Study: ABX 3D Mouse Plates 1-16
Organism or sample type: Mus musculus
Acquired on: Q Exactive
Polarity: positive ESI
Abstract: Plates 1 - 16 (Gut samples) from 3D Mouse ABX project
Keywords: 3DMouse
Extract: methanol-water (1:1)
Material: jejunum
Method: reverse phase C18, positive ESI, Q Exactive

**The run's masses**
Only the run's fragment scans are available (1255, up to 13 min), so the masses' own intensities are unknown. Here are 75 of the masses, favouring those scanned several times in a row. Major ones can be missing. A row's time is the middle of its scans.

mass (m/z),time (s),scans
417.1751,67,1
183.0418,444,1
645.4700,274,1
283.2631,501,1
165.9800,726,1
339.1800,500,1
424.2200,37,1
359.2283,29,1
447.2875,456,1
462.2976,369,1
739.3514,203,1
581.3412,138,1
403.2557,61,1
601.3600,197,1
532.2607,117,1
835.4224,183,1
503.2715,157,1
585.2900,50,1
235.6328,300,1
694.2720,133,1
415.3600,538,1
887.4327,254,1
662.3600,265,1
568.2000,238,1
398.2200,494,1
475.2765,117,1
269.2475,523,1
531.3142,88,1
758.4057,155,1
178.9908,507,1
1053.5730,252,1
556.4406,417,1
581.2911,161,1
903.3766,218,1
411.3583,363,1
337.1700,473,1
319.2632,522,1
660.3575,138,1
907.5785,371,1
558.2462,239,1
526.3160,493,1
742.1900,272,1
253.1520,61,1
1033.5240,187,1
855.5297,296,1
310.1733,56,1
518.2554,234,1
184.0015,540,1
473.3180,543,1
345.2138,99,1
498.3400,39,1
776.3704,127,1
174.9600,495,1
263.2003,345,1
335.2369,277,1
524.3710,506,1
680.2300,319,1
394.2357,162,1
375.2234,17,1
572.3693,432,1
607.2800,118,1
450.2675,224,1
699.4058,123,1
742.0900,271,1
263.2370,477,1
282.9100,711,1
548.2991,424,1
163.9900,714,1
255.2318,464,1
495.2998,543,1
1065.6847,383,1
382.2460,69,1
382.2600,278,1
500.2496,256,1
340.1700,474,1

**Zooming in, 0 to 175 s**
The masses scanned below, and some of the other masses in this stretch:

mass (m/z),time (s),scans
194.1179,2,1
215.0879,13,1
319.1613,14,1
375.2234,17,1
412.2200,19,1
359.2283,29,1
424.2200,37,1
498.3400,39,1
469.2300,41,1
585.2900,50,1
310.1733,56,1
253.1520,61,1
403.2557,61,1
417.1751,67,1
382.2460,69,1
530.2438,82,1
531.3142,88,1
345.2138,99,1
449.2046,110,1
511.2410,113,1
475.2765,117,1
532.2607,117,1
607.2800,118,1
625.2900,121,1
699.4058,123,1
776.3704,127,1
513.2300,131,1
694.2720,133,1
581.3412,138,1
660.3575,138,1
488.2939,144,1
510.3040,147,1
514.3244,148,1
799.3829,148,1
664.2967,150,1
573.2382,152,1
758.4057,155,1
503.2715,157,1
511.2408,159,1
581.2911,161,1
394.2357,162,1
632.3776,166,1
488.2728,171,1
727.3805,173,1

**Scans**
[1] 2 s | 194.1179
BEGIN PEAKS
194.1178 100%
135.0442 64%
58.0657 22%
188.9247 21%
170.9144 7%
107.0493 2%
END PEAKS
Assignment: Tentatively (4-carboxyphenyl)methyl-trimethylazanium, C[N+](C)(C)Cc1ccc(C(=O)O)cc1 or a related isomer (C11H16NO2, [M]+).
Possible structures for C11H16NO2 [M]+ (probability):
  (4-carboxyphenyl)methyl-trimethylazanium, C[N+](C)(C)Cc1ccc(C(=O)O)cc1, p=39%
  (3-carboxyphenyl)methyl-trimethylazanium, C[N+](C)(C)Cc1cccc(C(=O)O)c1, p=3%
  none of these, p=58%
Annotated peaks:
  58.0657 = C3H8N+
  135.0442 = C8H7O2+ (C3H9N lost)
  194.1178 = C11H16NO2+ precursor

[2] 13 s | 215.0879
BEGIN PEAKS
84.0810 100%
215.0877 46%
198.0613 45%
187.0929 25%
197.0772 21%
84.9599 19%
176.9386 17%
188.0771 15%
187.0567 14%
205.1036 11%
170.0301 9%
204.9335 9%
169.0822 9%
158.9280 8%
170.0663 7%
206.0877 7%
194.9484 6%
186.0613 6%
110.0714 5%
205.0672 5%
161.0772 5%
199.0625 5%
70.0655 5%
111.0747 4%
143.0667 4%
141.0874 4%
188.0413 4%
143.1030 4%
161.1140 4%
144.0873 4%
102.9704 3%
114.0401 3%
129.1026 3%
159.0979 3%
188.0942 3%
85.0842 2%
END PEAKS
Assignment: Precursor loses NH3 to 198.0613, H2O to 197.0772, HCN to 188.0771, CO to 187.0929.

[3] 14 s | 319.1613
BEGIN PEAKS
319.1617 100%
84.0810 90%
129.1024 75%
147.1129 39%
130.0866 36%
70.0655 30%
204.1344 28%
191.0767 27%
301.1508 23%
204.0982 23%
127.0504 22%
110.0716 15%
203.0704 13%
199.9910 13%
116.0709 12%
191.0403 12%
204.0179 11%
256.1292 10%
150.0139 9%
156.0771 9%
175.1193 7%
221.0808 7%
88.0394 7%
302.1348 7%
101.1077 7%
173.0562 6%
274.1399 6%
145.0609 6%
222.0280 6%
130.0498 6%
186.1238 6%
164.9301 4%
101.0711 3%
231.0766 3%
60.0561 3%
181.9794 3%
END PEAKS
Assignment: Tentatively aspartylglycyllysine, NCCCCC(NC(=O)CNC(=O)C(N)CC(=O)O)C(=O)O or a related isomer (C12H22N4O6, [M+H]+).
Annotated peaks:
  70.0655 = C4H8N+
  84.0810 = C5H10N+
  88.0394 = C3H6NO2+
  101.1077 = C5H13N2+
  110.0716 = C5H8N3+
  116.0709 = C5H10NO2+
  127.0504 = C5H7N2O2+
  130.0498 = C5H8NO3+
  130.0866 = C6H12NO2+
  145.0609 = C5H9N2O3+
  147.1129 = C6H15N2O2+
  156.0771 = C6H10N3O2+
  173.0562 = C6H9N2O4+
  175.1193 = C6H15N4O2+
  186.1238 = C8H16N3O2+
  204.0982 = C7H14N3O4+
  204.1344 = C8H18N3O3+
  256.1292 = C11H18N3O4+ (CH5NO2 lost)
  274.1399 = C11H20N3O5+ (CH3NO lost)
  301.1508 = C12H21N4O5+ (H2O lost)
  302.1348 = C12H20N3O6+ (NH3 lost)
  319.1617 = C12H23N4O6+ precursor

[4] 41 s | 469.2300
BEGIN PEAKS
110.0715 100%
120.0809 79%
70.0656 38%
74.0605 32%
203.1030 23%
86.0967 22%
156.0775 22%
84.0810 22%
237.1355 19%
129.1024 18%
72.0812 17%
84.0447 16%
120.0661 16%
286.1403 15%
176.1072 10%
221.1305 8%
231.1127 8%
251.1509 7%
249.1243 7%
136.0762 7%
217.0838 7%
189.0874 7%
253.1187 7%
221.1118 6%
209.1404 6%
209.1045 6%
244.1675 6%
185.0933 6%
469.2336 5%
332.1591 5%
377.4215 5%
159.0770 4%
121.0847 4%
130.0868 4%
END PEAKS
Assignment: Small ions: 136.0762 C8H10NO+, 120.0809 C8H10N+, 120.0661 C4H10NO3+, 110.0715 C5H8N3+, 86.0967 C5H12N+, 84.0810 C5H10N+, 84.0447 C4H6NO+, 74.0605 C3H8NO+, 72.0812 C4H10N+, 70.0656 C4H8N+.

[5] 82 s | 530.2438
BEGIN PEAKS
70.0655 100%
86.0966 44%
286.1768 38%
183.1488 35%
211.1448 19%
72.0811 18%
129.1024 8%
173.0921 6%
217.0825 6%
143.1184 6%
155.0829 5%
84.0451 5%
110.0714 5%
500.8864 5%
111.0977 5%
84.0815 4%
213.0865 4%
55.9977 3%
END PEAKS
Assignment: Tentative composition C21H40NO14+. This spectrum alone may not be enough to confirm it.

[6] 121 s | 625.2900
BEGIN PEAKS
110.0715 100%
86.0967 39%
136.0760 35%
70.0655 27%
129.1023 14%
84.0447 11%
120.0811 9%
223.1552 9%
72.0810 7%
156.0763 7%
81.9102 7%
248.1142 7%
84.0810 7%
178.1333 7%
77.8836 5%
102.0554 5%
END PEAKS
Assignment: Small ions: 136.0760 C8H10NO+, 120.0811 C8H10N+, 110.0715 C5H8N3+, 102.0554 C4H8NO2+, 86.0967 C5H12N+, 84.0810 C5H10N+, 84.0447 C4H6NO+, 72.0810 C4H10N+, 70.0655 C4H8N+.

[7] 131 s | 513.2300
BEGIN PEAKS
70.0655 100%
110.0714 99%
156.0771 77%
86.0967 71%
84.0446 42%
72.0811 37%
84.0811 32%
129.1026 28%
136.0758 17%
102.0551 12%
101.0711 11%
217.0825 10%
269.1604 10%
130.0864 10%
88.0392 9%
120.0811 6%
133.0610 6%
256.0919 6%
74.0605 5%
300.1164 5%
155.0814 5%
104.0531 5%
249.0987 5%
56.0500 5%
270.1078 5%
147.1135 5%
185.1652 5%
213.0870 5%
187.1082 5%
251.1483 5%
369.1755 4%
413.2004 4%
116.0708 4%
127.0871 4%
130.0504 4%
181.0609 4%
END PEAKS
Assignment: Likely formula C21H32N6O9 ([M+H]+, ion C21H33N6O9+).
Possible structures for C21H32N6O9 [M+H]+ (probability):
  CC(C)CC(NC(=O)C(CCC(=O)O)NC(=O)C(N)CC(=O)O)C(=O)NC(Cc1cnc[nH]1)C(=O)O (in silico), p=7%
  CCC(C)C(NC(=O)C(CCC(=O)O)NC(=O)C(N)CC(=O)O)C(=O)NC(Cc1cnc[nH]1)C(=O)O (in silico), p=5%
  none of these, p=88%
Annotated peaks:
  56.0500 = C3H6N+
  70.0655 = C4H8N+
  72.0811 = C4H10N+
  74.0605 = C3H8NO+
  84.0446 = C4H6NO+
  84.0811 = C5H10N+
  86.0967 = C5H12N+
  88.0392 = C3H6NO2+
  101.0711 = C4H9N2O+
  102.0551 = C4H8NO2+
  110.0714 = C5H8N3+
  120.0811 = C8H10N+
  130.0864 = C6H12NO2+
  133.0610 = C4H9N2O3+
  136.0758 = C8H10NO+
  147.1135 = C6H15N2O2+
  155.0814 = C7H11N2O2+
  156.0771 = C6H10N3O2+
  185.1652 = C10H21N2O+
  187.1082 = C8H15N2O3+
  213.0870 = C9H13N2O4+
  217.0825 = C8H13N2O5+
  249.0987 = C11H13N4O3+
  413.2004 = C13H29N6O9+

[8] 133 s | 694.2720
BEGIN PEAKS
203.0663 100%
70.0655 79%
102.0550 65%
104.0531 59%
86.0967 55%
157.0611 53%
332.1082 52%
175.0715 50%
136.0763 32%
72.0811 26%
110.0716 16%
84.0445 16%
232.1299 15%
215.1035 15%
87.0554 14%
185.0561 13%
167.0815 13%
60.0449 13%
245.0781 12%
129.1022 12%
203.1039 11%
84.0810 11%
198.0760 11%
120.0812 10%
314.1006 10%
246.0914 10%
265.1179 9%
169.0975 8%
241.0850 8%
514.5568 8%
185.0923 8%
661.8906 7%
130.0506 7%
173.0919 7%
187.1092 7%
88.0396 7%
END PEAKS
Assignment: Small ions: 173.0919 C7H13N2O3+, 169.0975 C8H13N2O2+, 167.0815 C8H11N2O2+, 157.0611 C6H9N2O3+, 136.0763 C8H10NO+, 130.0506 C5H8NO3+, 120.0812 C8H10N+, 110.0716 C5H8N3+, 102.0550 C4H8NO2+, 88.0396 C3H6NO2+, 87.0554 C3H7N2O+, 86.0967 C5H12N+, 84.0810 C5H10N+, 84.0445 C4H6NO+, 72.0811 C4H10N+, 70.0655 C4H8N+, 60.0449 C2H6NO+.

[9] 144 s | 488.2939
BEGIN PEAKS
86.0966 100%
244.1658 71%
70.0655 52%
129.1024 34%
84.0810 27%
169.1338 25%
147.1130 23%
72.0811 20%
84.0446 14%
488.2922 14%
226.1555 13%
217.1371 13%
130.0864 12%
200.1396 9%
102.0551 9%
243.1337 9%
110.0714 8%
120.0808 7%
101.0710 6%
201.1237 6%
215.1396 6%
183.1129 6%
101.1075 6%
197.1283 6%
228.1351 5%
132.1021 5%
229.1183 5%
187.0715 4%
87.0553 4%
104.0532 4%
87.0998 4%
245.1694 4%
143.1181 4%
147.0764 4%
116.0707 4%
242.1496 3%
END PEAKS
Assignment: Small ions: 169.1338 C9H17N2O+, 147.1130 C6H15N2O2+, 130.0864 C6H12NO2+, 120.0808 C8H10N+, 110.0714 C5H8N3+, 102.0551 C4H8NO2+, 101.1075 C5H13N2+, 101.0710 C4H9N2O+, 86.0966 C5H12N+, 84.0810 C5H10N+, 84.0446 C4H6NO+, 72.0811 C4H10N+, 70.0655 C4H8N+. Ranked ion formulas (unconfirmed): C27H42N3O3S+, score 0.47.

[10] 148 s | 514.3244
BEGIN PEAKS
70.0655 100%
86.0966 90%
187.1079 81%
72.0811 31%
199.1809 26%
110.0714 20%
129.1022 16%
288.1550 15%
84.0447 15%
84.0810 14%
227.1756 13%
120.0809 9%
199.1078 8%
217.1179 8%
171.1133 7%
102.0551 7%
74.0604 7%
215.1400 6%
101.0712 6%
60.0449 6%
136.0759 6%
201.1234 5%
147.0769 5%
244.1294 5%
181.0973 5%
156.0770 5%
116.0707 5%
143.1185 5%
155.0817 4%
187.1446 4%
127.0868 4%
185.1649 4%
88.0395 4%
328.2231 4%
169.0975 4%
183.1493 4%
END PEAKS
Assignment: Likely formula C24H43N5O7 ([M+H]+, ion C24H44N5O7+).
Annotated peaks:
  60.0449 = C2H6NO+
  70.0655 = C4H8N+
  72.0811 = C4H10N+
  74.0604 = C3H8NO+
  84.0447 = C4H6NO+
  84.0810 = C5H10N+
  86.0966 = C5H12N+
  88.0395 = C3H6NO2+
  101.0712 = C4H9N2O+
  102.0551 = C4H8NO2+
  110.0714 = C5H8N3+
  116.0707 = C5H10NO2+
  120.0809 = C8H10N+
  127.0868 = C6H11N2O+
  136.0759 = C8H10NO+
  143.1185 = C7H15N2O+
  147.0769 = C5H11N2O3+
  155.0817 = C7H11N2O2+
  156.0770 = C6H10N3O2+
  169.0975 = C8H13N2O2+
  171.1133 = C8H15N2O2+
  181.0973 = C9H13N2O2+
  185.1649 = C10H21N2O+
  187.1079 = C8H15N2O3+
  187.1446 = C9H19N2O2+
  199.1078 = C9H15N2O3+
  199.1809 = C11H23N2O+
  201.1234 = C9H17N2O3+
  215.1400 = C10H19N2O3+
  217.1179 = C9H17N2O4+
  227.1756 = C12H23N2O2+
  244.1294 = C10H18N3O4+
  288.1550 = C12H22N3O5+
  328.2231 = C16H30N3O4+

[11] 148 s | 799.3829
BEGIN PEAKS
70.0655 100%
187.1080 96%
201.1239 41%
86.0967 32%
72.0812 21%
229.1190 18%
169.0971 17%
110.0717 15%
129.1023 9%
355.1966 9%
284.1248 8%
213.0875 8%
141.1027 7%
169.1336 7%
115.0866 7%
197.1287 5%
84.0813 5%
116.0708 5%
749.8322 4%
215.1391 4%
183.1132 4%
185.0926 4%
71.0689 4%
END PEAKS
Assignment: Small ions: 169.1336 C9H17N2O+, 169.0971 C8H13N2O2+, 141.1027 C7H13N2O+, 115.0866 C5H11N2O+, 110.0717 C5H8N3+, 86.0967 C5H12N+, 84.0813 C5H10N+, 72.0812 C4H10N+, 70.0655 C4H8N+.

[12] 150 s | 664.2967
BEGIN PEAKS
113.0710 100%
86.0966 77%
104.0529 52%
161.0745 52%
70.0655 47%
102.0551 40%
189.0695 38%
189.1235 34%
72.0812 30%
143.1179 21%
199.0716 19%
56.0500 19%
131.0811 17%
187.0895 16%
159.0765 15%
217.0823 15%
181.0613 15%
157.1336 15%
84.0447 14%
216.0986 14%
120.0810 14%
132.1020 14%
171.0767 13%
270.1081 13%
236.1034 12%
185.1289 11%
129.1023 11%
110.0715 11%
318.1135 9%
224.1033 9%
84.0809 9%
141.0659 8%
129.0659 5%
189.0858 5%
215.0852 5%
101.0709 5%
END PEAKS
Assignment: Likely formula C26H45N7O11S ([M+H]+, ion C26H46N7O11S+).
Annotated peaks:
  56.0500 = C3H6N+
  70.0655 = C4H8N+
  72.0812 = C4H10N+
  84.0447 = C4H6NO+
  84.0809 = C5H10N+
  86.0966 = C5H12N+
  101.0709 = C4H9N2O+
  102.0551 = C4H8NO2+
  104.0529 = C4H10NS+
  110.0715 = C5H8N3+
  113.0710 = C5H9N2O+
  120.0810 = C8H10N+
  129.0659 = C5H9N2O2+
  131.0811 = C5H11N2O2+
  132.1020 = C6H14NO2+
  141.0659 = C6H9N2O2+
  143.1179 = C7H15N2O+
  157.1336 = C8H17N2O+
  159.0765 = C6H11N2O3+
  161.0745 = C6H13N2OS+
  171.0767 = C7H11N2O3+
  181.0613 = C8H9N2O3+
  185.1289 = C9H17N2O2+
  187.0895 = C8H15N2OS+
  189.1235 = C8H17N2O3+
  199.0716 = C8H11N2O4+
  217.0823 = C8H13N2O5+
  224.1033 = C10H14N3O3+
  236.1034 = C11H14N3O3+
  270.1081 = C11H16N3O5+

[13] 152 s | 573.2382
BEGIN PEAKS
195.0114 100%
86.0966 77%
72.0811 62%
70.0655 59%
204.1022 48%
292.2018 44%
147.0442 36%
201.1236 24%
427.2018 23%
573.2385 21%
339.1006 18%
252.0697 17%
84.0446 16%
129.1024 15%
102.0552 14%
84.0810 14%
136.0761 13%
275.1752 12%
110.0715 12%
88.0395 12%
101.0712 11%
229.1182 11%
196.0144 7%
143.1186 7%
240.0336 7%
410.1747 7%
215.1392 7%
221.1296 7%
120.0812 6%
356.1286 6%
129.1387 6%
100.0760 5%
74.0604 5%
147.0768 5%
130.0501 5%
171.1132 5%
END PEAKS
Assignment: Small ions: 147.0768 C5H11N2O3+, 143.1186 C7H15N2O+, 136.0761 C8H10NO+, 130.0501 C5H8NO3+, 129.1387 C7H17N2+, 120.0812 C8H10N+, 110.0715 C5H8N3+, 102.0552 C4H8NO2+, 101.0712 C4H9N2O+, 100.0760 C5H10NO+, 88.0395 C3H6NO2+, 86.0966 C5H12N+, 84.0810 C5H10N+, 84.0446 C4H6NO+, 74.0604 C3H8NO+, 72.0811 C4H10N+, 70.0655 C4H8N+. Ranked ion formulas (unconfirmed): C22H38N4NaO12+, score 0.25.

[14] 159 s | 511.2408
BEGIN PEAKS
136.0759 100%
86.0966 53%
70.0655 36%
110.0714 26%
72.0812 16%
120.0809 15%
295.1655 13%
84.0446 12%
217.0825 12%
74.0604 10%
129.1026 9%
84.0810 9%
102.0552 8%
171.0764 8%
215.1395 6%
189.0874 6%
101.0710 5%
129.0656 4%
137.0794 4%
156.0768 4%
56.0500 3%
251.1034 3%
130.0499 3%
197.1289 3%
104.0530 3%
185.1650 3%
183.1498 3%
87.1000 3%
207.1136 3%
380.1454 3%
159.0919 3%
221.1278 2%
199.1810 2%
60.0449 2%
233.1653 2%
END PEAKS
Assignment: Likely formula C23H34N4O9 ([M+H]+, ion C23H35N4O9+). This scan alone may not settle the call.
Annotated peaks:
  70.0655 = C4H8N+
  72.0812 = C4H10N+
  74.0604 = C3H8NO+
  84.0446 = C4H6NO+
  84.0810 = C5H10N+
  86.0966 = C5H12N+
  101.0710 = C4H9N2O+
  102.0552 = C4H8NO2+
  110.0714 = C5H8N3+
  120.0809 = C8H10N+
  129.0656 = C5H9N2O2+
  136.0759 = C8H10NO+
  171.0764 = C7H11N2O3+
  189.0874 = C7H13N2O4+
  215.1395 = C10H19N2O3+
  217.0825 = C8H13N2O5+
  295.1655 = C15H23N2O4+

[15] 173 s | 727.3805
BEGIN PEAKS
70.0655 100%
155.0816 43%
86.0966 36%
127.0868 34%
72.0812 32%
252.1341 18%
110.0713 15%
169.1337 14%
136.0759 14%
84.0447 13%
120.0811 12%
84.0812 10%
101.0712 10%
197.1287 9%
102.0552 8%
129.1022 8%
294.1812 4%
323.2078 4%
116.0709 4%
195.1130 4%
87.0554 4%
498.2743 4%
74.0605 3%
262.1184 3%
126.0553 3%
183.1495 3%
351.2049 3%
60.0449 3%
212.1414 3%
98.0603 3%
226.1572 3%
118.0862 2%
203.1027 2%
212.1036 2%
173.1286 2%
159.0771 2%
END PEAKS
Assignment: Small ions: 169.1337 C9H17N2O+, 155.0816 C7H11N2O2+, 136.0759 C8H10NO+, 127.0868 C6H11N2O+, 120.0811 C8H10N+, 110.0713 C5H8N3+, 102.0552 C4H8NO2+, 101.0712 C4H9N2O+, 86.0966 C5H12N+, 84.0812 C5H10N+, 84.0447 C4H6NO+, 72.0812 C4H10N+, 70.0655 C4H8N+.

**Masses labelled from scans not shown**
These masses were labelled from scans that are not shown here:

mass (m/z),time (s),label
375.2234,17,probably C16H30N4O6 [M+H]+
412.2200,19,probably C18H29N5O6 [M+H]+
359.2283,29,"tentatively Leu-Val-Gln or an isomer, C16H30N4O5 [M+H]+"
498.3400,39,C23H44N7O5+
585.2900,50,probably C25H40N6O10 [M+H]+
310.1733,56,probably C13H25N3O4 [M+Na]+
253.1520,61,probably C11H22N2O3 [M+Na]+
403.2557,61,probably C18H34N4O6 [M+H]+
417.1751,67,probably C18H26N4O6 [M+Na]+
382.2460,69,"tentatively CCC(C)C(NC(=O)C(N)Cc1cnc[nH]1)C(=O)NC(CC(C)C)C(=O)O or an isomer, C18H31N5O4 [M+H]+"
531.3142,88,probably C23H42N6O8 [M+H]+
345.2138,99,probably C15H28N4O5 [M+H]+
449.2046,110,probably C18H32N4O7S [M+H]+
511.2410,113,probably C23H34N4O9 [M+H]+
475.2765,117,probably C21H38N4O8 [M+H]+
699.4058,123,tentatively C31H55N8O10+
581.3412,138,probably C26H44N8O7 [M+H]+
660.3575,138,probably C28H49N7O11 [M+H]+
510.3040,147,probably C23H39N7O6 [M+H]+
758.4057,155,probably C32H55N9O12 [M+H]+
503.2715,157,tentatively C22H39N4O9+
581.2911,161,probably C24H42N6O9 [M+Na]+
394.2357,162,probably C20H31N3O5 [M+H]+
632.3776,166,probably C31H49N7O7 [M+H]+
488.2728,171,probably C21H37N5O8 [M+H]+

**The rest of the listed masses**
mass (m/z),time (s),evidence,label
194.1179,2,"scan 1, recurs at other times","tentatively (4-carboxyphenyl)methyl-trimethylazanium or an isomer, C11H16NO2 [M]+, usually a lab contaminant (perhaps background, or a peak's tail)"
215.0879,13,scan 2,unknown
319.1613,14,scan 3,"tentatively aspartylglycyllysine or an isomer, C12H22N4O6 [M+H]+"
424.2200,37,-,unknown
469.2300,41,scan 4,unknown
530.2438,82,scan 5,tentatively C21H40NO14+
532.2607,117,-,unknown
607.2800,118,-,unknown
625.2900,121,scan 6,unknown
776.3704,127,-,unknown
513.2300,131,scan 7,probably C21H32N6O9 [M+H]+
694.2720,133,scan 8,unknown
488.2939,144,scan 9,unknown
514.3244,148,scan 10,probably C24H43N5O7 [M+H]+
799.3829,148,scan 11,unknown
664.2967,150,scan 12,probably C26H45N7O11S [M+H]+
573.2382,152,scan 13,unknown
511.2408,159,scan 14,probably C23H34N4O9 [M+H]+
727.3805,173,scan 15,unknown